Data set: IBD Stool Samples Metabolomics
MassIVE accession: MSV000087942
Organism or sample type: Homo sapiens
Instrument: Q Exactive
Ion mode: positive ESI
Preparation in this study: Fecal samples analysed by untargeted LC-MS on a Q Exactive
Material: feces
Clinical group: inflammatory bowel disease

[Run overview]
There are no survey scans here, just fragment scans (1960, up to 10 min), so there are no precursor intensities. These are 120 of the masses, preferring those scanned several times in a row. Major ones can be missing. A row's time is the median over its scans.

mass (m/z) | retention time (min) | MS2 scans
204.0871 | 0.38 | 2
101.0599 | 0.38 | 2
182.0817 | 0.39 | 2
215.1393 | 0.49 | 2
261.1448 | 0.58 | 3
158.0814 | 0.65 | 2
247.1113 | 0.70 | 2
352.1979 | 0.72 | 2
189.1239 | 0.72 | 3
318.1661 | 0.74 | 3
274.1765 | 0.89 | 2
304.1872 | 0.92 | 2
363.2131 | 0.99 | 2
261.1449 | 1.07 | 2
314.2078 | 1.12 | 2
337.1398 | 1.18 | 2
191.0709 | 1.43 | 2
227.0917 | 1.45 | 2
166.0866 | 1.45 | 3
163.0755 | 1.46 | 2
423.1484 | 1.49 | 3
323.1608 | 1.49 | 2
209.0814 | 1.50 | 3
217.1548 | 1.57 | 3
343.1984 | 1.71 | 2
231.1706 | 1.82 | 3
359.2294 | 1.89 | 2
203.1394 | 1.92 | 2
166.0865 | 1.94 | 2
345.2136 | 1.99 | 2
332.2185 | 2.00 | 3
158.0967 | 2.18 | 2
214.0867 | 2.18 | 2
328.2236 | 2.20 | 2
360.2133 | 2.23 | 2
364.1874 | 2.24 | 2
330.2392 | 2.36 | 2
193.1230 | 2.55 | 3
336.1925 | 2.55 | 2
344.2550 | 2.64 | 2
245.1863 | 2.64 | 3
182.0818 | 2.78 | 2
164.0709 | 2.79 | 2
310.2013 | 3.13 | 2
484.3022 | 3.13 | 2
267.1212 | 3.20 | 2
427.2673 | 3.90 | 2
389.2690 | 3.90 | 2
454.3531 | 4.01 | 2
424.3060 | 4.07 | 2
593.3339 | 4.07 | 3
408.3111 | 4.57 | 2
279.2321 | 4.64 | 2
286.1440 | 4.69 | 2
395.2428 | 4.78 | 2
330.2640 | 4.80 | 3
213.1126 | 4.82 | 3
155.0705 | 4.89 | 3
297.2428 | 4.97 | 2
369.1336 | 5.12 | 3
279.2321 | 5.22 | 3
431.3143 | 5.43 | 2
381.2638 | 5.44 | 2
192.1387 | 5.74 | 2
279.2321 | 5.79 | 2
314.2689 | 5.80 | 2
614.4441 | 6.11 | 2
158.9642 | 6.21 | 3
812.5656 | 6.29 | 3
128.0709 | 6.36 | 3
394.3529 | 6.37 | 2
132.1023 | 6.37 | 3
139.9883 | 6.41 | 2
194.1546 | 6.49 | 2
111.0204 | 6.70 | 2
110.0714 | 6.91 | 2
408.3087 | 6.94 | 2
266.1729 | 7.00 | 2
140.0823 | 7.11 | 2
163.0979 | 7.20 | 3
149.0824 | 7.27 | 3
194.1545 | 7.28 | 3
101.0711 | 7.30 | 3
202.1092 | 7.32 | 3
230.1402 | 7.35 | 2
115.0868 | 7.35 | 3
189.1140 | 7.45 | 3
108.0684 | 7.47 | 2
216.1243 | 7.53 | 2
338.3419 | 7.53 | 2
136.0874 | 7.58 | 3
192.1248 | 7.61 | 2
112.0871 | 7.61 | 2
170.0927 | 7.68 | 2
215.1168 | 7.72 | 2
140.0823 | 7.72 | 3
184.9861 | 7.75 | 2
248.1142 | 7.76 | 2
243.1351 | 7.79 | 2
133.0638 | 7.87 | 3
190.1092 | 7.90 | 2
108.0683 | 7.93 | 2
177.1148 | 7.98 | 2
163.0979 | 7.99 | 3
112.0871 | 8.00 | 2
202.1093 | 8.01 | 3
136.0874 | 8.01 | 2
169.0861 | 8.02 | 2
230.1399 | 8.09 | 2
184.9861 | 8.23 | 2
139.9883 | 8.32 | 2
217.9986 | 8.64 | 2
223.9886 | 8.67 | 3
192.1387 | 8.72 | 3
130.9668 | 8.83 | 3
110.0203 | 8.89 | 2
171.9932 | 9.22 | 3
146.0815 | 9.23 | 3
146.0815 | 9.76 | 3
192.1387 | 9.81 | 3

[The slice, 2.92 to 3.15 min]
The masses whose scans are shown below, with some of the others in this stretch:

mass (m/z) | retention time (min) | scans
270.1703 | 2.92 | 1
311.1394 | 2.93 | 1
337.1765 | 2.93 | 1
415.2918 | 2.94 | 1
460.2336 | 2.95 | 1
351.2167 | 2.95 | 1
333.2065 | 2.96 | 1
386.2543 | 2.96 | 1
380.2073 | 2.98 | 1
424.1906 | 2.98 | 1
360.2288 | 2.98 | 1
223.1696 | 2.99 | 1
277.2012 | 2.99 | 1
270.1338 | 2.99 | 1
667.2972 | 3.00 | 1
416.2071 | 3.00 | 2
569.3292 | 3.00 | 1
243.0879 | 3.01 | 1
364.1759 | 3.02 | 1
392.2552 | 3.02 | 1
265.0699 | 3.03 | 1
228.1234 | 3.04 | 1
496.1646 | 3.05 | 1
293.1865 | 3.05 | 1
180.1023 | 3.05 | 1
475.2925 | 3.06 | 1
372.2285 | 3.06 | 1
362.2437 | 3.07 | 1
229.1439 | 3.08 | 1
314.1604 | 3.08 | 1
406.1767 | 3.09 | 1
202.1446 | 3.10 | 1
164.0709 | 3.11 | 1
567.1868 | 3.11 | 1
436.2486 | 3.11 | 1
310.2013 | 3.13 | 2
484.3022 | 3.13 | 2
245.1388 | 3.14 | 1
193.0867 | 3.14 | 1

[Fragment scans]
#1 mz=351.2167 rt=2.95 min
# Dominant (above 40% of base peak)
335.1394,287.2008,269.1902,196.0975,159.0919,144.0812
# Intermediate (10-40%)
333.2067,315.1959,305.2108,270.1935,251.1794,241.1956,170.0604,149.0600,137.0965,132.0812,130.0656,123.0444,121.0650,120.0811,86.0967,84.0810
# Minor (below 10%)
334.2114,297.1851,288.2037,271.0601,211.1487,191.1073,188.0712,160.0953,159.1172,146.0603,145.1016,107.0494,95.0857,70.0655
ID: Losses from the precursor: H2O to 333.2067, 2 H2O to 315.1959, CH2O2 to 305.2108, CH2O2 + H2O to 287.2008. Small ions: 159.1172 C12H15+, 159.0919 C10H11N2+, 145.1016 C11H13+, 144.0812 C10H10N+, 137.0965 C9H13O+, 132.0812 C9H10N+, 130.0656 C9H8N+, 123.0444 C7H7O2+, 121.0650 C8H9O+, 120.0811 C8H10N+, 107.0494 C7H7O+, 95.0857 C7H11+, 86.0967 C5H12N+, 84.0810 C5H10N+, 70.0655 C4H8N+. Often a marker: 159.0919 (tryptophan immonium), 130.0656 (indole methylene), 120.0811 (phenylalanine immonium); isomers are possible.

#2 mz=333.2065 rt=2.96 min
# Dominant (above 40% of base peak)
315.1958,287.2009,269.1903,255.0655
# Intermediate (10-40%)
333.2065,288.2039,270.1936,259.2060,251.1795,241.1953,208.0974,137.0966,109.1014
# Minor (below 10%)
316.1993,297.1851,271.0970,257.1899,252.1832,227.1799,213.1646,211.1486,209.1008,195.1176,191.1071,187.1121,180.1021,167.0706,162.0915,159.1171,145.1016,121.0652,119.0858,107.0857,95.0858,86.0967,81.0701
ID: C20H29O4+; most likely C20H28O4 as [M+H]+. No structure assigned.
Annotated peaks: 81.0701 = C6H9+; 95.0858 = C7H11+; 107.0857 = C8H11+; 109.1014 = C8H13+; 119.0858 = C9H11+; 121.0652 = C8H9O+; 137.0966 = C9H13O+; 145.1016 = C11H13+; 159.1171 = C12H15+; 167.0706 = C9H11O3+; 187.1121 = C13H15O+; 191.1071 = C12H15O2+; 211.1486 = C16H19+; 213.1646 = C16H21+; 227.1799 = C17H23+; 241.1953 = C18H25+ (loss of C2H4O4); 251.1795 = C19H23+; 257.1899 = C18H25O+ (loss of C2H4O3); 259.2060 = C18H27O+ (loss of C2H2O3); 269.1903 = C19H25O+ (loss of CH2O2 + H2O); 287.2009 = C19H27O2+ (loss of CH2O2); 297.1851 = C20H25O2+ (loss of 2 H2O); 315.1958 = C20H27O3+ (loss of H2O); 333.2065 = C20H29O4+ (precursor)

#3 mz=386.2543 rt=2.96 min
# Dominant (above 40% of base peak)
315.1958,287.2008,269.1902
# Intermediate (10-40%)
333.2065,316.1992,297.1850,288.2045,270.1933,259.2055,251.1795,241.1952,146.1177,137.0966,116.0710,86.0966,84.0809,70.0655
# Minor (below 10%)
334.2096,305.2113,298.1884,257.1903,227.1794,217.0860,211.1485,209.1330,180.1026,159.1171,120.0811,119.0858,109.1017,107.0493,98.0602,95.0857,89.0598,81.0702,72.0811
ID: Ion formula C20H36NO6+; adduct and structure open. Likely class: Prenol lipids.
Annotated peaks: 81.0702 = C6H9+; 89.0598 = C4H9O2+; 95.0857 = C7H11+; 107.0493 = C7H7O+; 109.1017 = C8H13+; 119.0858 = C9H11+; 137.0966 = C9H13O+; 159.1171 = C12H15+; 180.1026 = C10H14NO2+; 209.1330 = C16H17+; 211.1485 = C16H19+; 227.1794 = C17H23+; 241.1952 = C18H25+; 251.1795 = C19H23+; 257.1903 = C18H25O+; 259.2055 = C18H27O+; 269.1902 = C19H25O+; 287.2008 = C19H27O2+; 297.1850 = C20H25O2+; 305.2113 = C19H29O3+; 315.1958 = C20H27O3+; 333.2065 = C20H29O4+ (loss of 2 H2O + NH3)

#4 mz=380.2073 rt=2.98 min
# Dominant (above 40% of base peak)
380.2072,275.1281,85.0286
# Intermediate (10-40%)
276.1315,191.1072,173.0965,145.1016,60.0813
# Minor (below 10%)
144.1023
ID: C20H30NO6+; most likely C20H29NO6 as [M+H]+. No structure assigned. Likely class: Fatty Acyls.
Annotated peaks: 60.0813 = C3H10N+; 85.0286 = C4H5O2+; 144.1023 = C7H14NO2+; 145.1016 = C11H13+; 173.0965 = C12H13O+; 191.1072 = C12H15O2+; 275.1281 = C16H19O4+; 380.2072 = C20H30NO6+ (precursor)
Chance of each structure for C20H29NO6 [M+H]+: CC(Cc1ccc(C(C)C(=O)O)cc1)C(=O)OC(CC(=O)[O-])C[N+](C)(C)C (in silico), p=0.12; CC(Cc1ccc(C(C)C(=O)OC(CC(=O)[O-])C[N+](C)(C)C)cc1)C(=O)O (in silico), p=0.06; something else, p=0.82

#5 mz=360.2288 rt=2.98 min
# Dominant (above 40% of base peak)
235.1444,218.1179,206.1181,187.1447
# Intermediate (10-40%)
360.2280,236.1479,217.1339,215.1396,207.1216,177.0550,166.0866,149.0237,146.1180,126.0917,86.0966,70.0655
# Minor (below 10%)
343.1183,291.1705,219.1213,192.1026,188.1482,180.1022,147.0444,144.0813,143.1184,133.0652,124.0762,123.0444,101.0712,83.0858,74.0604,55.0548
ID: Best ion formula, uncertain: C20H30N3O3+.
Annotated peaks: 55.0548 = C4H7+; 70.0655 = C4H8N+; 74.0604 = C3H8NO+; 83.0858 = C6H11+; 86.0966 = C5H12N+; 101.0712 = C4H9N2O+; 123.0444 = C7H7O2+; 124.0762 = C7H10NO+; 126.0917 = C7H12NO+; 133.0652 = C9H9O+; 143.1184 = C7H15N2O+; 144.0813 = C10H10N+; 146.1180 = C7H16NO2+; 147.0444 = C9H7O2+; 149.0237 = C8H5O3+; 166.0866 = C9H12NO2+; 177.0550 = C10H9O3+; 180.1022 = C10H14NO2+; 187.1447 = C9H19N2O2+; 192.1026 = C11H14NO2+; 206.1181 = C12H16NO2+; 215.1396 = C10H19N2O3+; 217.1339 = C13H17N2O+; 218.1179 = C13H16NO2+; 235.1444 = C13H19N2O2+; 291.1705 = C16H23N2O3+ (loss of C4H7N); 360.2280 = C20H30N3O3+ (precursor)

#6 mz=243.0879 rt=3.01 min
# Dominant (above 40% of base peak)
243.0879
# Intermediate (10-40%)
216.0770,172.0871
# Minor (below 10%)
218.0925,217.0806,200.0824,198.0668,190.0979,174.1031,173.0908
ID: lumichrome, C12H10N4O2, [M+H]+, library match (level 2). SMILES Cc1cc2nc3[nH]c(=O)[nH]c(=O)c3nc2cc1C. Compound class: Organoheterocyclic compounds > Pteridines and derivatives.
Annotated peaks: 172.0871 = C10H10N3+ (loss of C2HNO2); 198.0668 = C11H8N3O+ (loss of CH3NO); 200.0824 = C11H10N3O+ (loss of HNCO); 216.0770 = C11H10N3O2+ (loss of HCN); 243.0879 = C12H11N4O2+ (precursor)

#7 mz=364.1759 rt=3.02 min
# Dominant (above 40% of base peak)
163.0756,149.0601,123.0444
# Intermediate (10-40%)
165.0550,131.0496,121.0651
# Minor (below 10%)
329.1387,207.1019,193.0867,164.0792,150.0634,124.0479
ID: C19H26NO6+; most likely C19H22O6 as [M+NH4]+. No structure assigned. Likely class: Diarylheptanoids.
Annotated peaks: 121.0651 = C8H9O+; 123.0444 = C7H7O2+; 131.0496 = C9H7O+; 149.0601 = C9H9O2+; 163.0756 = C10H11O2+; 165.0550 = C9H9O3+; 193.0867 = C11H13O3+; 207.1019 = C12H15O3+; 329.1387 = C19H21O5+ (loss of H2O + NH3)
Chance of each structure for C19H22O6 [M+NH4]+: Hirsutanonol, O=C(CCc1ccc(O)c(O)c1)CC(O)CCc1ccc(O)c(O)c1, p=0.42; 1,7-bis(3,4-dihydroxyphenyl)-6-hydroxyheptan-3-one, O=C(CCc1ccc(O)c(O)c1)CCC(O)Cc1ccc(O)c(O)c1, p=0.28; something else, p=0.30

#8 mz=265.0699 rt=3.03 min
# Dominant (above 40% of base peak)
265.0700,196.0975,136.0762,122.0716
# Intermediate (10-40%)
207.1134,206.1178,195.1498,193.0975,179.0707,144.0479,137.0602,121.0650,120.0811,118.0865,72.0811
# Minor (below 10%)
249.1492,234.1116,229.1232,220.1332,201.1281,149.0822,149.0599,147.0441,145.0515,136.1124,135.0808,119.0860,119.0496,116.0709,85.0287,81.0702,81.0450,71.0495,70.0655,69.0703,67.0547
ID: Comes out with scan 6, and the two masses fit one molecule, C12H10N4O2, as [M+H]+ there and [M+Na]+ here. So this ion is probably C12H10N4NaO2+.

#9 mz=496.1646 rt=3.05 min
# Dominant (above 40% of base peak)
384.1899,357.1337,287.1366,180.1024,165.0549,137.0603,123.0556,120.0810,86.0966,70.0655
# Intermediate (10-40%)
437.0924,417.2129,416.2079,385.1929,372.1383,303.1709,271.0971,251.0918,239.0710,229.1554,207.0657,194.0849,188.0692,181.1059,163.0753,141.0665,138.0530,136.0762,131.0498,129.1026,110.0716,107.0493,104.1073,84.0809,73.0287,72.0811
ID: Losses from the precursor: C3H9N to 437.0924, SO3 to 416.2079. Small ions: 141.0665 C6H9N2O2+, 137.0603 C8H9O2+, 136.0762 C8H10NO+, 129.1026 C6H13N2O+, 123.0556 C6H7N2O+, 120.0810 C8H10N+, 110.0716 C5H8N3+, 107.0493 C7H7O+, 104.1073 C5H14NO+, 86.0966 C5H12N+, 84.0809 C5H10N+, 73.0287 C3H5O2+, 72.0811 C4H10N+, 70.0655 C4H8N+. Often a marker: 120.0810 (phenylalanine immonium), 110.0716 (histidine immonium), 104.1073 (choline); isomers are possible.

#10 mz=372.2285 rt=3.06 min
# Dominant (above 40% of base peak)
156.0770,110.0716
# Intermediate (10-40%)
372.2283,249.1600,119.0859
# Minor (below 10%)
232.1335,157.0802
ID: C21H30N3O3+; most likely C21H29N3O3 as [M+H]+. No structure assigned. Likely class: Carboxylic acids and derivatives.
Annotated peaks: 110.0716 = C5H8N3+; 119.0859 = C9H11+; 156.0770 = C6H10N3O2+; 232.1335 = C14H18NO2+; 249.1600 = C14H21N2O2+; 372.2283 = C21H30N3O3+ (precursor)

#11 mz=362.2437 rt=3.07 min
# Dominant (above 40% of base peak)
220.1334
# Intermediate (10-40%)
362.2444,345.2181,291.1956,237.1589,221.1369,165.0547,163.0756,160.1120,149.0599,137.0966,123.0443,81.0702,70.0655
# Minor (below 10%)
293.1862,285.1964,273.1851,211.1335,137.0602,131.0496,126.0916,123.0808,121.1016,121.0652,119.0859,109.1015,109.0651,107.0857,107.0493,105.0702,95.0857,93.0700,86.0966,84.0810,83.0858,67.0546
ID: Level 4: C20H31N3O3 | [M+H]+.
Annotated peaks: 67.0546 = C5H7+; 70.0655 = C4H8N+; 81.0702 = C6H9+; 83.0858 = C6H11+; 84.0810 = C5H10N+; 86.0966 = C5H12N+; 93.0700 = C7H9+; 95.0857 = C7H11+; 105.0702 = C8H9+; 107.0493 = C7H7O+; 107.0857 = C8H11+; 109.0651 = C7H9O+; 109.1015 = C8H13+; 119.0859 = C9H11+; 121.0652 = C8H9O+; 121.1016 = C9H13+; 123.0443 = C7H7O2+; 123.0808 = C8H11O+; 126.0916 = C7H12NO+; 131.0496 = C9H7O+; 137.0602 = C8H9O2+; 137.0966 = C9H13O+; 149.0599 = C9H9O2+; 160.1120 = C11H14N+; 163.0756 = C10H11O2+; 165.0547 = C9H9O3+; 211.1335 = C12H19O3+; 220.1334 = C13H18NO2+; 273.1851 = C18H25O2+ (loss of C2H7N3O); 285.1964 = C18H25N2O+ (loss of C2H7NO2); 291.1956 = C18H27O3+ (loss of C2H5N3); 293.1862 = C16H25N2O3+ (loss of C4H7N); 345.2181 = C20H29N2O3+ (loss of NH3); 362.2444 = C20H32N3O3+ (precursor)

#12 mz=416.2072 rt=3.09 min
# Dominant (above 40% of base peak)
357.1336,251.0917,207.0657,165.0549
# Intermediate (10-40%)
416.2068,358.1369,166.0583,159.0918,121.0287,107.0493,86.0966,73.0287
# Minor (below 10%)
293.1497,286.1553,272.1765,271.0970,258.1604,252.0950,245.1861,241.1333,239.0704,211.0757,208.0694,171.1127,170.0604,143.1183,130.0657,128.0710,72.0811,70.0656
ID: Best ion formula, uncertain: C23H30NO6+.
Annotated peaks: 70.0656 = C4H8N+; 72.0811 = C4H10N+; 73.0287 = C3H5O2+; 86.0966 = C5H12N+; 107.0493 = C7H7O+; 121.0287 = C7H5O2+; 128.0710 = C6H10NO2+; 130.0657 = C9H8N+; 165.0549 = C9H9O3+; 170.0604 = C11H8NO+; 207.0657 = C11H11O4+; 211.0757 = C14H11O2+; 239.0704 = C15H11O3+; 251.0917 = C13H15O5+; 271.0970 = C16H15O4+; 357.1336 = C20H21O6+ (loss of C3H9N); 416.2068 = C23H30NO6+ (precursor)

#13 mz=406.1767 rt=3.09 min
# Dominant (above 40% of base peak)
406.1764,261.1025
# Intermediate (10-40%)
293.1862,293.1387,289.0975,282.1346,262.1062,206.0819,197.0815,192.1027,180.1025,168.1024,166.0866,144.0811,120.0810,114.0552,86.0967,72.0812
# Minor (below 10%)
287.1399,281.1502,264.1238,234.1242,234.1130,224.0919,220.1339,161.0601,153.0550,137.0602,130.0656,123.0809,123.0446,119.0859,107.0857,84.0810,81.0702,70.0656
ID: Best ion formula, uncertain: C23H24N3O4+.
Annotated peaks: 70.0656 = C4H8N+; 72.0812 = C4H10N+; 81.0702 = C6H9+; 84.0810 = C5H10N+; 86.0967 = C5H12N+; 107.0857 = C8H11+; 114.0552 = C5H8NO2+; 119.0859 = C9H11+; 120.0810 = C8H10N+; 123.0446 = C7H7O2+; 123.0809 = C8H11O+; 130.0656 = C9H8N+; 137.0602 = C8H9O2+; 144.0811 = C10H10N+; 153.0550 = C8H9O3+; 161.0601 = C10H9O2+; 166.0866 = C9H12NO2+; 168.1024 = C9H14NO2+; 180.1025 = C10H14NO2+; 192.1027 = C11H14NO2+; 197.0815 = C10H13O4+; 206.0819 = C11H12NO3+; 220.1339 = C13H18NO2+; 224.0919 = C11H14NO4+; 234.1130 = C13H16NO3+; 234.1242 = C12H16N3O2+; 261.1025 = C17H13N2O+; 264.1238 = C14H18NO4+; 287.1399 = C16H19N2O3+; 289.0975 = C18H13N2O2+; 406.1764 = C23H24N3O4+ (precursor)

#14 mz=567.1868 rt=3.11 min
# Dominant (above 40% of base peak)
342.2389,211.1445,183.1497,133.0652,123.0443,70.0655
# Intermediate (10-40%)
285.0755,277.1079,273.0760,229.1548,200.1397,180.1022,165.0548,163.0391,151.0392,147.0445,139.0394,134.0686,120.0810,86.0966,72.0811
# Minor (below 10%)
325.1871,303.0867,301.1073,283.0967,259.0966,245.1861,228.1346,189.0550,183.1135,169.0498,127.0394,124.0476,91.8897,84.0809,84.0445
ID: Small ions: 169.0498 C8H9O4+, 139.0394 C7H7O3+, 127.0394 C6H7O3+, 123.0443 C7H7O2+, 120.0810 C8H10N+, 86.0966 C5H12N+, 84.0809 C5H10N+, 72.0811 C4H10N+, 70.0655 C4H8N+. Often a marker: 86.0966 (leucine or isoleucine immonium), 70.0655 (proline immonium); isomers are possible.

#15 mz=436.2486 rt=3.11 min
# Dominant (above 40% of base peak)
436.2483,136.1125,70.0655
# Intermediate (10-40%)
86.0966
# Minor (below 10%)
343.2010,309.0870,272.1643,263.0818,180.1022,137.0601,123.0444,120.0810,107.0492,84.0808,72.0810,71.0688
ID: Best ion formula, uncertain: C27H34NO4+.
Annotated peaks: 70.0655 = C4H8N+; 72.0810 = C4H10N+; 84.0808 = C5H10N+; 86.0966 = C5H12N+; 107.0492 = C7H7O+; 120.0810 = C8H10N+; 123.0444 = C7H7O2+; 136.1125 = C9H14N+; 137.0601 = C8H9O2+; 180.1022 = C10H14NO2+; 272.1643 = C17H22NO2+; 436.2483 = C27H34NO4+ (precursor)

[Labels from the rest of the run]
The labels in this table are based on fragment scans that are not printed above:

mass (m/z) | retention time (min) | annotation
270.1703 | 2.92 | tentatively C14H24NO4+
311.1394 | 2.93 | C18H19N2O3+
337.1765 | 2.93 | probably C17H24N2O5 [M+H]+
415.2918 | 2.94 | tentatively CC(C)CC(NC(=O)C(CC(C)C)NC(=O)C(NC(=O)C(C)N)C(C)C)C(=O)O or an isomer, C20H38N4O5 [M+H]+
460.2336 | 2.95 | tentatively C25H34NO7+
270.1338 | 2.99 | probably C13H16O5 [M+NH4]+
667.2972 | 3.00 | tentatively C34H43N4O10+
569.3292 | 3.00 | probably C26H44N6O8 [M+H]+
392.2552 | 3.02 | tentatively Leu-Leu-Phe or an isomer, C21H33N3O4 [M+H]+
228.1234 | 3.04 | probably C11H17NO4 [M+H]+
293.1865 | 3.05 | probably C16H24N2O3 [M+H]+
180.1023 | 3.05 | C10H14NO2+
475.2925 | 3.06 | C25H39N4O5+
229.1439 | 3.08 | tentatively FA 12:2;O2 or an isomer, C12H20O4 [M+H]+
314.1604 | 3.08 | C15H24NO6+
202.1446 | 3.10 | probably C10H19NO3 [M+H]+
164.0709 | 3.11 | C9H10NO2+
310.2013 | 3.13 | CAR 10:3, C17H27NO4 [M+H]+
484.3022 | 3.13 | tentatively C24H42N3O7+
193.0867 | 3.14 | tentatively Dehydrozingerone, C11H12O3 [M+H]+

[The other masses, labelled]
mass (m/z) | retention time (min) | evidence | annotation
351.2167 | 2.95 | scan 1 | unknown
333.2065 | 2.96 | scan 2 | probably C20H28O4 [M+H]+
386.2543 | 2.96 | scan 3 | C20H36NO6+
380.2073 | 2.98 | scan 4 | probably C20H29NO6 [M+H]+
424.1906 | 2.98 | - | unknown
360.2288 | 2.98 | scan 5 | tentatively C20H30N3O3+
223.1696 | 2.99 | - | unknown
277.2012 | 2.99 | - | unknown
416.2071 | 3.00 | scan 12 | tentatively C23H30NO6+
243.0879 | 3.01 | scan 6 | putatively lumichrome, C12H10N4O2 [M+H]+
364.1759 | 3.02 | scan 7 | probably C19H22O6 [M+NH4]+
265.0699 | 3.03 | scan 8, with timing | probably [M+Na]+ of the molecule that gives 243.0879 (putatively lumichrome)
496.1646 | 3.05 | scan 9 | unknown
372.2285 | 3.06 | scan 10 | probably C21H29N3O3 [M+H]+
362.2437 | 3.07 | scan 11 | probably C20H31N3O3 [M+H]+
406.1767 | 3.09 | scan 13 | tentatively C23H24N3O4+
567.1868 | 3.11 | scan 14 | unknown
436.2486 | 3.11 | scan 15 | tentatively C27H34NO4+
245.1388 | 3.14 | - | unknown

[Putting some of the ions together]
- At 3.01 min, 2 masses probably come from one molecule, putatively lumichrome (C12H10N4O2): 243.0879 [M+H]+ and 265.0699 [M+Na]+.